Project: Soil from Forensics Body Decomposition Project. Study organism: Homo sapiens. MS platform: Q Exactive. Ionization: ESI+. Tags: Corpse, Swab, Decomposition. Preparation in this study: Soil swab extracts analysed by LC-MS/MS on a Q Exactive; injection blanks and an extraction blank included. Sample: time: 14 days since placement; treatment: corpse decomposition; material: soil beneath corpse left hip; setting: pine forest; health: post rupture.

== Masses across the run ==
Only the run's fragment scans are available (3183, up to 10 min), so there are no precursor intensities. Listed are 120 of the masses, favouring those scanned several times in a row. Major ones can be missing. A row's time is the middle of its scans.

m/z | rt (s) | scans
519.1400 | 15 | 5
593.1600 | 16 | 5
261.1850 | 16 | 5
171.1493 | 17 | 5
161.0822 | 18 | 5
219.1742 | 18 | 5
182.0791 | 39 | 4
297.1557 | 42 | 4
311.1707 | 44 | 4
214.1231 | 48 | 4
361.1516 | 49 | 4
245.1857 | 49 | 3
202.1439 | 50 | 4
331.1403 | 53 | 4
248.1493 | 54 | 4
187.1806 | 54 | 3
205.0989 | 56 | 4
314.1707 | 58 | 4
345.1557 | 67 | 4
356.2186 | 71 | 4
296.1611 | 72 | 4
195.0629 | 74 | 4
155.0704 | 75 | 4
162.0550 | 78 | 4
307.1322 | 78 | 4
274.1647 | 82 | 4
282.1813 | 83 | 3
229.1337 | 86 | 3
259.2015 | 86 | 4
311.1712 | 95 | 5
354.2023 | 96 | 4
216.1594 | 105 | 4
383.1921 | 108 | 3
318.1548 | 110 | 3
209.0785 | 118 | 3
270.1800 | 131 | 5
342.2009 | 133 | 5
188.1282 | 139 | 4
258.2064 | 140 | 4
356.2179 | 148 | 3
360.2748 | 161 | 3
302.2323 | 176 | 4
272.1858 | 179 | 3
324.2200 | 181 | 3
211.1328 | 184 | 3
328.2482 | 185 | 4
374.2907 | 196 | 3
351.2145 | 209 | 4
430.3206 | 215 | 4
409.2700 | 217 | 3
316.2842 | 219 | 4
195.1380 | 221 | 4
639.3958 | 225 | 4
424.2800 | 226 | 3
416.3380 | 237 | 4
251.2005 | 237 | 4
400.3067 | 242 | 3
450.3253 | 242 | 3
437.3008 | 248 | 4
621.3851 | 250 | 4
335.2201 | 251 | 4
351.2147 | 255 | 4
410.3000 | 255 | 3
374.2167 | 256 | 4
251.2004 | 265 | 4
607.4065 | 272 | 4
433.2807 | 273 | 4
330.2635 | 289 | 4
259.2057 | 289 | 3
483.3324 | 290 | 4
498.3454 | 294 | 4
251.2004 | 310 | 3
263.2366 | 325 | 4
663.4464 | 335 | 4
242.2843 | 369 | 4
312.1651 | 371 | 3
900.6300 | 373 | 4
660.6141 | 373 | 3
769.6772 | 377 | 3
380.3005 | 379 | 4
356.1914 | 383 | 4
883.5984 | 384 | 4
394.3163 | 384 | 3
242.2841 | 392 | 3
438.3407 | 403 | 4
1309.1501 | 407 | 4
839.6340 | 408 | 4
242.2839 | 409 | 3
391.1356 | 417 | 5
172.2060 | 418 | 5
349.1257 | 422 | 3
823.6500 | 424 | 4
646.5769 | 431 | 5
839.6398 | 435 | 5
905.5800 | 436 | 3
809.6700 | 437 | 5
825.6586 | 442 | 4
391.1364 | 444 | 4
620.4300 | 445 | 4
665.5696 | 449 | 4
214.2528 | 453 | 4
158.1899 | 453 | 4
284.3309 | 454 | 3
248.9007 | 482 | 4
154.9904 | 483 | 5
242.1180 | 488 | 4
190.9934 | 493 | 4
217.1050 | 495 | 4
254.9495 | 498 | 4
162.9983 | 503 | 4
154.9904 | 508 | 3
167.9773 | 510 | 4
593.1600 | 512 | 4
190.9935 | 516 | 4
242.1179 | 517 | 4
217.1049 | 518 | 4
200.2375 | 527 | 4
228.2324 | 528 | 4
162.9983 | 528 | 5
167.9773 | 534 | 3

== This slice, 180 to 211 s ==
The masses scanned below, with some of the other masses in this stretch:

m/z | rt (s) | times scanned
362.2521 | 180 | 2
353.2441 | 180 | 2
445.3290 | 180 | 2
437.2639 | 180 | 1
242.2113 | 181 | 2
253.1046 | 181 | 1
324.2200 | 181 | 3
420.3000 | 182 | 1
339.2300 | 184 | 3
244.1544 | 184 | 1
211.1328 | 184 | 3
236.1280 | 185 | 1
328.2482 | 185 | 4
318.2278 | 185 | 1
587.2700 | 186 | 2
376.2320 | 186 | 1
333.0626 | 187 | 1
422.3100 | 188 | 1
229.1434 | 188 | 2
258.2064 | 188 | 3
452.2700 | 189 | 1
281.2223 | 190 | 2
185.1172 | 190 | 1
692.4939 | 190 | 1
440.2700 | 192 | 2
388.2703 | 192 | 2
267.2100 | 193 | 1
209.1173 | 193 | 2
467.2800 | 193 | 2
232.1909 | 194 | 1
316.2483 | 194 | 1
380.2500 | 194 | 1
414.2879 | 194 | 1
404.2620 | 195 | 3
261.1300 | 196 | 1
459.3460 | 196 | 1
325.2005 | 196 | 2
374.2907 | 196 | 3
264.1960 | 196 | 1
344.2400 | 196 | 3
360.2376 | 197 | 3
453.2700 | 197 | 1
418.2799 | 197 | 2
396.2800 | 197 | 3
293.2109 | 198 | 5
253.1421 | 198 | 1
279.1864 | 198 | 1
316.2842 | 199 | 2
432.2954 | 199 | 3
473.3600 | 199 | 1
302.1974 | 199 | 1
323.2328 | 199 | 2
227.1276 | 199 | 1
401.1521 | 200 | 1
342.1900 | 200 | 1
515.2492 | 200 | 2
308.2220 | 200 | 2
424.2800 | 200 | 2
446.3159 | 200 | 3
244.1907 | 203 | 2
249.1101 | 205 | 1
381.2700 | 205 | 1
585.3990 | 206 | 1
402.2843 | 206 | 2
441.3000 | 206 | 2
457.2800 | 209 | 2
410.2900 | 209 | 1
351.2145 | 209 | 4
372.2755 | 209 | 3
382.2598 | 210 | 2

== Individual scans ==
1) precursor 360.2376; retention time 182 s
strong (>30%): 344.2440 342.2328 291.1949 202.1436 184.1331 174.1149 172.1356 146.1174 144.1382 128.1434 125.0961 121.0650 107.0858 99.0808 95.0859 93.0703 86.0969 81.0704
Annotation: Candidate ion formulas, none certain: C18H34NO6+, score 0.70. If C18H34NO6+: fragments: 202.1436 C10H20NO3+, 184.1331 C10H18NO2+, 146.1174 C7H16NO2+, 144.1382 C8H18NO+, 128.1434 C8H18N+, 121.0650 C8H9O+, 107.0858 C8H11+, 99.0808 C6H11O+, 95.0859 C7H11+, 93.0703 C7H9+, 86.0969 C5H12N+, 81.0704 C6H9+.

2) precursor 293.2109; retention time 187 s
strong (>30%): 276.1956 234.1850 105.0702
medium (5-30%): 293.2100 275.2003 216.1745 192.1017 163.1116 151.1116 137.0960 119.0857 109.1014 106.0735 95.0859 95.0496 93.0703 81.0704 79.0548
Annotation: The ion is C18H29O3+.
Annotated peaks: 79.0548 C6H7+; 81.0704 C6H9+; 93.0703 C7H9+; 95.0496 C6H7O+ loss of C12H22O2; 95.0859 C7H11+ loss of C11H18O3; 105.0702 C8H9+ loss of C10H20O3; 109.1014 C8H13+ loss of C10H16O3; 119.0857 C9H11+ loss of C9H18O3; 137.0960 C9H13O+ loss of C9H16O2; 151.1116 C10H15O+ loss of C8H14O2; 163.1116 C11H15O+ loss of C7H14O2; 275.2003 C18H27O2+ loss of H2O; 293.2100 C18H29O3+ (precursor)

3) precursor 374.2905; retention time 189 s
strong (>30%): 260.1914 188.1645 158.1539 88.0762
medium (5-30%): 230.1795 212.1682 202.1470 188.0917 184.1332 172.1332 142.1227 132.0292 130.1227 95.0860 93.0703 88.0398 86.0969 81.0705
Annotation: Tentative composition C20H40NO5+.
Annotated peaks: 81.0705 C6H9+; 86.0969 C5H12N+; 88.0398 C3H6NO2+; 88.0762 C4H10NO+; 93.0703 C7H9+; 95.0860 C7H11+; 130.1227 C7H16NO+; 132.0292 C4H6NO4+; 142.1227 C8H16NO+; 158.1539 C9H20NO+; 172.1332 C9H18NO2+; 184.1332 C10H18NO2+ loss of C10H22O3; 188.0917 C8H14NO4+ loss of C12H26O; 188.1645 C10H22NO2+ loss of C10H18O3

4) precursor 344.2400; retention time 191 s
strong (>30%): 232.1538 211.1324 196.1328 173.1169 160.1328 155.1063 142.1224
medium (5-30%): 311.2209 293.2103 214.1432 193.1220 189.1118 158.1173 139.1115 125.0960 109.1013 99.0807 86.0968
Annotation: By mass alone: 109.1013 C8H13+, 99.0807 C6H11O+, 86.0968 C5H12N+.

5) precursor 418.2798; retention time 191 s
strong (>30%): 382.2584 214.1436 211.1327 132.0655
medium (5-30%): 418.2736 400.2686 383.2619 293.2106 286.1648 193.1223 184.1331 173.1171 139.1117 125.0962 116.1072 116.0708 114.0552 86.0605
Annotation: C21H40NO7+; most likely C21H39NO7 as [M+H]+. No structure assigned.
Candidates for C21H39NO7 [M+H]+, with the chance of each: 0.07 O=CCCC(NC(=O)CCCCCCCC(O)C(O)CCCCCCO)C(=O)O; 0.06 Sphingofungin E, CCCCCCC(=O)CCCCCCC=CC(O)C(O)C(O)C(N)(CO)C(=O)O; 0.87 other
Annotated peaks: 86.0605 C4H8NO+; 114.0552 C5H8NO2+; 116.0708 C5H10NO2+; 116.1072 C6H14NO+; 132.0655 C5H10NO3+; 139.1117 C9H15O+; 173.1171 C9H17O3+; 184.1331 C10H18NO2+; 193.1223 C12H17O2+; 211.1327 C12H19O3+; 214.1436 C11H20NO3+; 286.1648 C14H24NO5+ loss of C7H16O2; 293.2106 C18H29O3+; 382.2584 C21H36NO5+ loss of 2 H2O; 400.2686 C21H38NO6+ loss of H2O

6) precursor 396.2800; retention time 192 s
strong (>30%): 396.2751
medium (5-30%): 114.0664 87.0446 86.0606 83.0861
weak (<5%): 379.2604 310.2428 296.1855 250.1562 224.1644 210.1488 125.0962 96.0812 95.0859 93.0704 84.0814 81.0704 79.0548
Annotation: By mass alone: 114.0664 C4H8N3O+, 96.0812 C6H10N+, 95.0859 C7H11+, 93.0704 C7H9+, 87.0446 C4H7O2+, 86.0606 C4H8NO+, 84.0814 C5H10N+, 83.0861 C6H11+, 81.0704 C6H9+, 79.0548 C6H7+. Commonly read as 84.0814 (lysine or pipecolate immonium), though other structures fit.

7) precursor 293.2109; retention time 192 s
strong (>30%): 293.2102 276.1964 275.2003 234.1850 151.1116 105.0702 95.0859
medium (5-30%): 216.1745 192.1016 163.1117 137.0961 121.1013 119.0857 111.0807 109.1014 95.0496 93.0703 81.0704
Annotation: C18H29O3+; most likely C18H28O3 as [M+H]+. No structure assigned.
Annotated peaks: 81.0704 C6H9+; 93.0703 C7H9+; 95.0496 C6H7O+ loss of C12H22O2; 95.0859 C7H11+ loss of C11H18O3; 105.0702 C8H9+ loss of C10H20O3; 109.1014 C8H13+ loss of C10H16O3; 111.0807 C7H11O+ loss of C11H18O2; 119.0857 C9H11+ loss of C9H18O3; 137.0961 C9H13O+ loss of C9H16O2; 151.1116 C10H15O+ loss of C8H14O2; 163.1117 C11H15O+ loss of C7H14O2; 275.2003 C18H27O2+ loss of H2O; 293.2102 C18H29O3+ (precursor)

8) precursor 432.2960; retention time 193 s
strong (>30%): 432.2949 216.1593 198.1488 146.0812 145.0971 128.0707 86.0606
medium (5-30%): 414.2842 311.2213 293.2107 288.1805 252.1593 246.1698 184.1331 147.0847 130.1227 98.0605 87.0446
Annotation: Tentative composition C22H42NO7+. This scan alone may not settle the call.
Annotated peaks: 86.0606 C4H8NO+; 87.0446 C4H7O2+; 98.0605 C5H8NO+; 128.0707 C6H10NO2+; 130.1227 C7H16NO+; 146.0812 C6H12NO3+; 184.1331 C10H18NO2+; 198.1488 C11H20NO2+; 216.1593 C11H22NO3+; 246.1698 C12H24NO4+ loss of C10H18O3; 288.1805 C14H26NO5+ loss of C8H16O2; 311.2213 C18H31O4+ loss of C4H11NO3; 414.2842 C22H40NO6+ loss of H2O; 432.2949 C22H42NO7+ (precursor)

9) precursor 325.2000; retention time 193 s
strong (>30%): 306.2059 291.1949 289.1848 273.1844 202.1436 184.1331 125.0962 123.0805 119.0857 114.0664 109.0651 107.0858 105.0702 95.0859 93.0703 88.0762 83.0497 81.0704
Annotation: By mass alone: 123.0805 C8H11O+, 119.0857 C9H11+, 114.0664 C4H8N3O+, 109.0651 C7H9O+, 107.0858 C8H11+, 105.0702 C8H9+, 95.0859 C7H11+, 93.0703 C7H9+, 88.0762 C4H10NO+, 83.0497 C5H7O+, 81.0704 C6H9+.

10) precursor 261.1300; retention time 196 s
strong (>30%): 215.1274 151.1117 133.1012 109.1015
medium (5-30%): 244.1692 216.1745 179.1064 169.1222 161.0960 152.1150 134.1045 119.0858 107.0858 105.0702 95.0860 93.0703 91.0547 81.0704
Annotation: By mass alone: 151.1117 C10H15O+, 119.0858 C9H11+, 109.1015 C8H13+, 107.0858 C8H11+, 105.0702 C8H9+, 95.0860 C7H11+, 93.0703 C7H9+, 91.0547 C7H7+, 81.0704 C6H9+. Commonly read as 91.0547 (benzyl or tropylium), though other structures fit. Candidate ion formulas, none certain: C16H21OS+, score 0.12.

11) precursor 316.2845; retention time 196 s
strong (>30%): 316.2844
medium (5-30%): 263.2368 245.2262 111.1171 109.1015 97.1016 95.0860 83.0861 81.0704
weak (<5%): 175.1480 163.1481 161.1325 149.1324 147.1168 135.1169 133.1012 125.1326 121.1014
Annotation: The ion is C18H38NO3+.
Candidates for C18H34O3 [M+NH4]+, with the chance of each: 0.49 FA 18:1+1O, CCCCCCCCC1OC1CCCCCCCC(=O)O; 0.51 other
Annotated peaks: 81.0704 C6H9+; 83.0861 C6H11+; 95.0860 C7H11+; 97.1016 C7H13+; 109.1015 C8H13+; 111.1171 C8H15+; 125.1326 C9H17+ loss of C9H21NO3; 135.1169 C10H15+; 147.1168 C11H15+; 149.1324 C11H17+; 161.1325 C12H17+; 163.1481 C12H19+; 245.2262 C18H29+; 263.2368 C18H31O+ loss of 2 H2O + NH3; 316.2844 C18H38NO3+ (precursor)

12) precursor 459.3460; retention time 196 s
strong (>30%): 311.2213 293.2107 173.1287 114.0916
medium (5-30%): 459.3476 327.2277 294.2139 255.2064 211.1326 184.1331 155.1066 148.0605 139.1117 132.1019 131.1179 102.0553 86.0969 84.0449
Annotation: By mass alone: 173.1287 C8H17N2O2+, 139.1117 C9H15O+, 132.1019 C6H14NO2+, 131.1179 C6H15N2O+, 114.0916 C6H12NO+, 102.0553 C4H8NO2+, 86.0969 C5H12N+, 84.0449 C4H6NO+. Commonly read as 86.0969 (leucine or isoleucine immonium), though other structures fit.

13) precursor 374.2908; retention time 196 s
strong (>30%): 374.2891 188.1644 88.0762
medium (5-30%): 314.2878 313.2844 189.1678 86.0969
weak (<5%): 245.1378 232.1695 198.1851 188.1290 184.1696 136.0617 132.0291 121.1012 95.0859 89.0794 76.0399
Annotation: Tentative composition C20H40NO5+.
Annotated peaks: 86.0969 C5H12N+; 88.0762 C4H10NO+; 188.1290 C9H18NO3+ loss of C11H22O2; 188.1644 C10H22NO2+ loss of C10H18O3; 374.2891 C20H40NO5+ (precursor)

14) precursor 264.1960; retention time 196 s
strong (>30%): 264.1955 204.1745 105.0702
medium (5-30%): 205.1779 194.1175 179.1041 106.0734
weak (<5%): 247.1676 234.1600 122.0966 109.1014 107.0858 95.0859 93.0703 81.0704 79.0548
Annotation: C16H26NO2+; most likely C16H25NO2 as [M+H]+. No structure assigned.
Annotated peaks: 95.0859 C7H11+ loss of C9H15NO2; 105.0702 C8H9+ loss of C8H17NO2; 194.1175 C11H16NO2+ loss of C5H10; 204.1745 C14H22N+ loss of C2H4O2; 264.1955 C16H26NO2+ (precursor)

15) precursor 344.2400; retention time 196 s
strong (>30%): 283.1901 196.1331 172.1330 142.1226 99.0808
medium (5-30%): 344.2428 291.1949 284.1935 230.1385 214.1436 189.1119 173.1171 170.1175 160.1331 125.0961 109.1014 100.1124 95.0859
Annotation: By mass alone: 142.1226 C8H16NO+, 109.1014 C8H13+, 100.1124 C6H14N+, 99.0808 C6H11O+, 95.0859 C7H11+.

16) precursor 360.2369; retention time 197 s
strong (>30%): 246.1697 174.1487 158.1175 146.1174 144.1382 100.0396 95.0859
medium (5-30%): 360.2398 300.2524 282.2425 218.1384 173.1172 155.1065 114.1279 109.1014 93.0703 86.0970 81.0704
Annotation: Tentative composition C18H34NO6+. This scan alone may not settle the call.
Annotated peaks: 81.0704 C6H9+; 86.0970 C5H12N+; 93.0703 C7H9+; 95.0859 C7H11+; 100.0396 C4H6NO2+; 109.1014 C8H13+; 114.1279 C7H16N+; 144.1382 C8H18NO+; 146.1174 C7H16NO2+; 155.1065 C9H15O2+; 158.1175 C8H16NO2+; 173.1172 C9H17O3+ loss of C9H17NO3; 174.1487 C9H20NO2+ loss of C9H14O4; 218.1384 C10H20NO4+ loss of C8H14O2; 246.1697 C12H24NO4+ loss of C6H10O2; 282.2425 C17H32NO2+ loss of CH2O4; 360.2398 C18H34NO6+ (precursor)

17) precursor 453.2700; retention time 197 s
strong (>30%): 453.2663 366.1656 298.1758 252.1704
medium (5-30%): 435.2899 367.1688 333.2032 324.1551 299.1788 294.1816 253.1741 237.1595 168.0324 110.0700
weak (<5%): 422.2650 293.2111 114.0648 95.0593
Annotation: Candidate ion formulas, none certain: C22H37N4O6+, score 0.72. The first would be C22H36N4O6 as [M+H]+. If C22H37N4O6+: assigned ions: 366.1656 C17H24N3O6+, 333.2032 C15H29N2O6+, 324.1551 C15H22N3O5+, 298.1758 C14H24N3O4+, 294.1816 C15H24N3O3+, 293.2111 C18H29O3+, 252.1704 C13H22N3O2+, 237.1595 C13H21N2O2+.

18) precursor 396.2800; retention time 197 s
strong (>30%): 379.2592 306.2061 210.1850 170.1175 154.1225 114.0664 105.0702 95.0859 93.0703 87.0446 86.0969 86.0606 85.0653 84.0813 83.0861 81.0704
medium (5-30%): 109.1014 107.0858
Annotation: By mass alone: 114.0664 C4H8N3O+, 109.1014 C8H13+, 107.0858 C8H11+, 105.0702 C8H9+, 95.0859 C7H11+, 93.0703 C7H9+, 87.0446 C4H7O2+, 86.0969 C5H12N+, 86.0606 C4H8NO+, 85.0653 C5H9O+, 84.0813 C5H10N+, 83.0861 C6H11+, 81.0704 C6H9+. Commonly read as 86.0969 (leucine or isoleucine immonium), 84.0813 (lysine or pipecolate immonium), though other structures fit.

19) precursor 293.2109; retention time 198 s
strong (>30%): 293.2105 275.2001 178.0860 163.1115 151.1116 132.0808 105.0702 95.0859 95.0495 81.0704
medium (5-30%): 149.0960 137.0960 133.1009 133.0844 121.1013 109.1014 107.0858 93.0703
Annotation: C18H29O3+; most likely C18H28O3 as [M+H]+. No structure assigned.
Annotated peaks: 81.0704 C6H9+; 93.0703 C7H9+; 95.0495 C6H7O+ loss of C12H22O2; 95.0859 C7H11+ loss of C11H18O3; 105.0702 C8H9+ loss of C10H20O3; 107.0858 C8H11+ loss of C10H18O3; 109.1014 C8H13+ loss of C10H16O3; 137.0960 C9H13O+ loss of C9H16O2; 149.0960 C10H13O+ loss of C8H16O2; 151.1116 C10H15O+ loss of C8H14O2; 163.1115 C11H15O+ loss of C7H14O2; 275.2001 C18H27O2+ loss of H2O; 293.2105 C18H29O3+ (precursor)

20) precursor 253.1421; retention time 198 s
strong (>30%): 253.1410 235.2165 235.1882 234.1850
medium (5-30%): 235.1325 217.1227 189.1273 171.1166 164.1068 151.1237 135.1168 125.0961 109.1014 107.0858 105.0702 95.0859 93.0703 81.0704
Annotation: Losses from the precursor: H2O to 235.1325, 2 H2O to 217.1227, CH2O2 + H2O to 189.1273. By mass alone: 151.1237 C9H15N2+, 135.1168 C10H15+, 109.1014 C8H13+, 107.0858 C8H11+, 105.0702 C8H9+, 95.0859 C7H11+, 93.0703 C7H9+, 81.0704 C6H9+.

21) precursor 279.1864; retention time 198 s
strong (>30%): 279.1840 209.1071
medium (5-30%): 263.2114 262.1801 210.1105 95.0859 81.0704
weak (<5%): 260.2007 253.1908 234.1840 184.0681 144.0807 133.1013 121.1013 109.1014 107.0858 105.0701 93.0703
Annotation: By mass alone: 144.0807 C10H10N+, 109.1014 C8H13+, 107.0858 C8H11+, 105.0701 C8H9+, 95.0859 C7H11+, 93.0703 C7H9+, 81.0704 C6H9+. Candidate ion formulas, none certain: C19H23N2+, score 0.09.

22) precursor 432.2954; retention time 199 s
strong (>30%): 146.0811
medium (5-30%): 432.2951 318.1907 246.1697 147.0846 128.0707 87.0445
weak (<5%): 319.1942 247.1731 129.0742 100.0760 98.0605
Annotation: Tentative composition C22H42NO7+.
Annotated peaks: 87.0445 C4H7O2+; 128.0707 C6H10NO2+; 146.0811 C6H12NO3+; 246.1697 C12H24NO4+ loss of C10H18O3; 318.1907 C15H28NO6+ loss of C7H14O; 432.2951 C22H42NO7+ (precursor)

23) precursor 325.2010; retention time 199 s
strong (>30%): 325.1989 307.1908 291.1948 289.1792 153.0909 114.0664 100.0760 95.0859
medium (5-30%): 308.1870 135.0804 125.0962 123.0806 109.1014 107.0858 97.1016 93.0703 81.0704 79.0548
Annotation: Tentative composition C18H29O5+.
Annotated peaks: 79.0548 C6H7+; 81.0704 C6H9+; 93.0703 C7H9+; 95.0859 C7H11+; 97.1016 C7H13+; 107.0858 C8H11+; 109.1014 C8H13+; 123.0806 C8H11O+; 135.0804 C9H11O+ loss of C9H18O4; 153.0909 C9H13O2+ loss of C9H16O3; 289.1792 C18H25O3+ loss of 2 H2O; 307.1908 C18H27O4+ loss of H2O; 325.1989 C18H29O5+ (precursor)

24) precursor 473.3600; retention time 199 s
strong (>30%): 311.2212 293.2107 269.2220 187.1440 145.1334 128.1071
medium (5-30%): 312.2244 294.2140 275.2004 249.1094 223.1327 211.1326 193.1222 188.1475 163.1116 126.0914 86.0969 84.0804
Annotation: By mass alone: 128.1071 C7H14NO+, 126.0914 C7H12NO+, 86.0969 C5H12N+, 84.0804 C5H10N+. Commonly read as 86.0969 (leucine or isoleucine immonium), 84.0804 (lysine or pipecolate immonium), though other structures fit.

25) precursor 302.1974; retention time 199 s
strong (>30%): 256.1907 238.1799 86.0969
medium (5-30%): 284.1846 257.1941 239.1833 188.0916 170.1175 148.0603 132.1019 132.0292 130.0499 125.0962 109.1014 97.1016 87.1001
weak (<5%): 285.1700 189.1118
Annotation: C15H28NO5+; most likely C15H27NO5 as [M+H]+. No structure assigned. Class: Carboxylic acids and derivatives.
Candidates for C15H27NO5 [M+H]+, with the chance of each: 0.12 9-[[(1S)-1-carboxy-3-methylbutyl]amino]-9-oxononanoic acid, CC(C)CC(NC(=O)CCCCCCCC(=O)O)C(=O)O (in silico); 0.03 CCC(C)C(NC(=O)CCCCCCCC(=O)O)C(=O)O (in silico); 0.85 other
Annotated peaks: 86.0969 C5H12N+; 97.1016 C7H13+; 109.1014 C8H13+ loss of C7H15NO5; 130.0499 C5H8NO3+ loss of C10H20O2; 132.0292 C4H6NO4+ loss of C11H22O; 132.1019 C6H14NO2+ loss of C9H14O3; 148.0603 C5H10NO4+ loss of C10H18O; 170.1175 C9H16NO2+ loss of C6H12O3; 188.0916 C8H14NO4+ loss of C7H14O; 189.1118 C9H17O4+ loss of C6H11NO; 238.1799 C14H24NO2+ loss of CH2O2 + H2O; 256.1907 C14H26NO3+ loss of CH2O2; 285.1700 C15H25O5+ loss of NH3

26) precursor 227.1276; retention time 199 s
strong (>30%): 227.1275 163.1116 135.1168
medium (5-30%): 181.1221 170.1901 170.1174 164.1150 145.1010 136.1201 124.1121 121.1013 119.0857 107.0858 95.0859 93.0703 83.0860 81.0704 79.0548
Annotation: C12H19O4+; most likely C12H18O4 as [M+H]+. No structure assigned.
Annotated peaks: 79.0548 C6H7+ loss of C6H12O4; 81.0704 C6H9+ loss of C6H10O4; 83.0860 C6H11+ loss of C6H8O4; 93.0703 C7H9+ loss of C5H10O4; 95.0859 C7H11+ loss of C5H8O4; 107.0858 C8H11+ loss of C4H8O4; 119.0857 C9H11+ loss of C3H8O4; 135.1168 C10H15+ loss of C2H4O4; 145.1010 C11H13+; 163.1116 C11H15O+ loss of CH2O2 + H2O; 181.1221 C11H17O2+ loss of CH2O2; 227.1275 C12H19O4+ (precursor)

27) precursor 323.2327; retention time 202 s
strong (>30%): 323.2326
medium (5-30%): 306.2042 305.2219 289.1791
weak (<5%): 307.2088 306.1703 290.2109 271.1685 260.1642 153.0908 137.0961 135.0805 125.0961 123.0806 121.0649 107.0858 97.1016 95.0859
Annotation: Tentative composition C18H31N2O3+.

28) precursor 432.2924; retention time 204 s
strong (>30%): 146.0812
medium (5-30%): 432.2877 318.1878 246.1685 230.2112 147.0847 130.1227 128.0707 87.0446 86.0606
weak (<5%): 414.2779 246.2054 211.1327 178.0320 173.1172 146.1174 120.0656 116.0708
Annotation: By mass alone: 146.0812 C6H12NO3+, 130.1227 C7H16NO+, 128.0707 C6H10NO2+, 87.0446 C4H7O2+, 86.0606 C4H8NO+.

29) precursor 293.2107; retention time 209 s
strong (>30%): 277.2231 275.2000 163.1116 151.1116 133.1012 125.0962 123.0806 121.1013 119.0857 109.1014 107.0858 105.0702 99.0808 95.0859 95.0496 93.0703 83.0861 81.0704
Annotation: Losses from the precursor: H2O to 275.2000. By mass alone: 123.0806 C8H11O+, 119.0857 C9H11+, 109.1014 C8H13+, 107.0858 C8H11+, 105.0702 C8H9+, 99.0808 C6H11O+, 95.0859 C7H11+, 95.0496 C6H7O+, 93.0703 C7H9+, 83.0861 C6H11+, 81.0704 C6H9+.

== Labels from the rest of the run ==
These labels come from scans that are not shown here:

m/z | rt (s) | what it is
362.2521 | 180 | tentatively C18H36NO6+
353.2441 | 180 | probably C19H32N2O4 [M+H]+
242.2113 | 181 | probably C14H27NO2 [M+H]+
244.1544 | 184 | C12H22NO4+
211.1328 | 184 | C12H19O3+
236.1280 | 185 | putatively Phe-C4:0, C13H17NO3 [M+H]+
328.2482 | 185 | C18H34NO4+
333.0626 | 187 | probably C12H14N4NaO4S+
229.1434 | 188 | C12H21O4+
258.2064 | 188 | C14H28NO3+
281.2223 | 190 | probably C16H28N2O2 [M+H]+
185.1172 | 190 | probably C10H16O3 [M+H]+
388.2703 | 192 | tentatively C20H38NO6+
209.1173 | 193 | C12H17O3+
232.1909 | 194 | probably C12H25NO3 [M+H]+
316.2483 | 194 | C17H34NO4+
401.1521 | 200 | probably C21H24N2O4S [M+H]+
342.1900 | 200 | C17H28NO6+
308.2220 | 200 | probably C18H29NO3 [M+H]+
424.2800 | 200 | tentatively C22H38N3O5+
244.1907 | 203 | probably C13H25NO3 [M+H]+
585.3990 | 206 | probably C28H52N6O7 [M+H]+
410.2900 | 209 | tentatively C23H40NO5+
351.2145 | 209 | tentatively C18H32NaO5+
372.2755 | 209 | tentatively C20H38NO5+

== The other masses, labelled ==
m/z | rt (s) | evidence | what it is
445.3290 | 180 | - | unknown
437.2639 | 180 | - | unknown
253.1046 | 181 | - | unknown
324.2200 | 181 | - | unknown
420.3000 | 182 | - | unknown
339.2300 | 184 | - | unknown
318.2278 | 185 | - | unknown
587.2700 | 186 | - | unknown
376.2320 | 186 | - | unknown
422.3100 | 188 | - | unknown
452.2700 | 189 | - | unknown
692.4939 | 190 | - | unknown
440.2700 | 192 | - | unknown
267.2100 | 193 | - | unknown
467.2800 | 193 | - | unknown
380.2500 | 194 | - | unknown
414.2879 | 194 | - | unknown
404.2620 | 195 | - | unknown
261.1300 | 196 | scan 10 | unknown
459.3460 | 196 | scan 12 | unknown
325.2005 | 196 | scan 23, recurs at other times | tentatively C18H29O5+ (perhaps background, or a peak's tail)
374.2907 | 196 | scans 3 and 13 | tentatively C20H40NO5+
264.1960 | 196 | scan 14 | probably C16H25NO2 [M+H]+
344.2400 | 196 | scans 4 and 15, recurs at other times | unknown (perhaps background, or a peak's tail)
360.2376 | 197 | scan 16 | tentatively C18H34NO6+
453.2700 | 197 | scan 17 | unknown
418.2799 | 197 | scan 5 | probably C21H39NO7 [M+H]+
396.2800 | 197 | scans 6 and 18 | unknown
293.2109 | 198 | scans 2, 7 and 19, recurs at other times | probably C18H28O3 [M+H]+ (perhaps background, or a peak's tail)
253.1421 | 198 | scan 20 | unknown
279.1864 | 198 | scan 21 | unknown
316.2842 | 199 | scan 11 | C18H38NO3+
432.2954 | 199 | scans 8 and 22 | tentatively C22H42NO7+
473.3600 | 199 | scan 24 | unknown
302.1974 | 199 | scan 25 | probably C15H27NO5 [M+H]+
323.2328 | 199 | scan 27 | tentatively C18H31N2O3+
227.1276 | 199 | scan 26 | probably C12H18O4 [M+H]+
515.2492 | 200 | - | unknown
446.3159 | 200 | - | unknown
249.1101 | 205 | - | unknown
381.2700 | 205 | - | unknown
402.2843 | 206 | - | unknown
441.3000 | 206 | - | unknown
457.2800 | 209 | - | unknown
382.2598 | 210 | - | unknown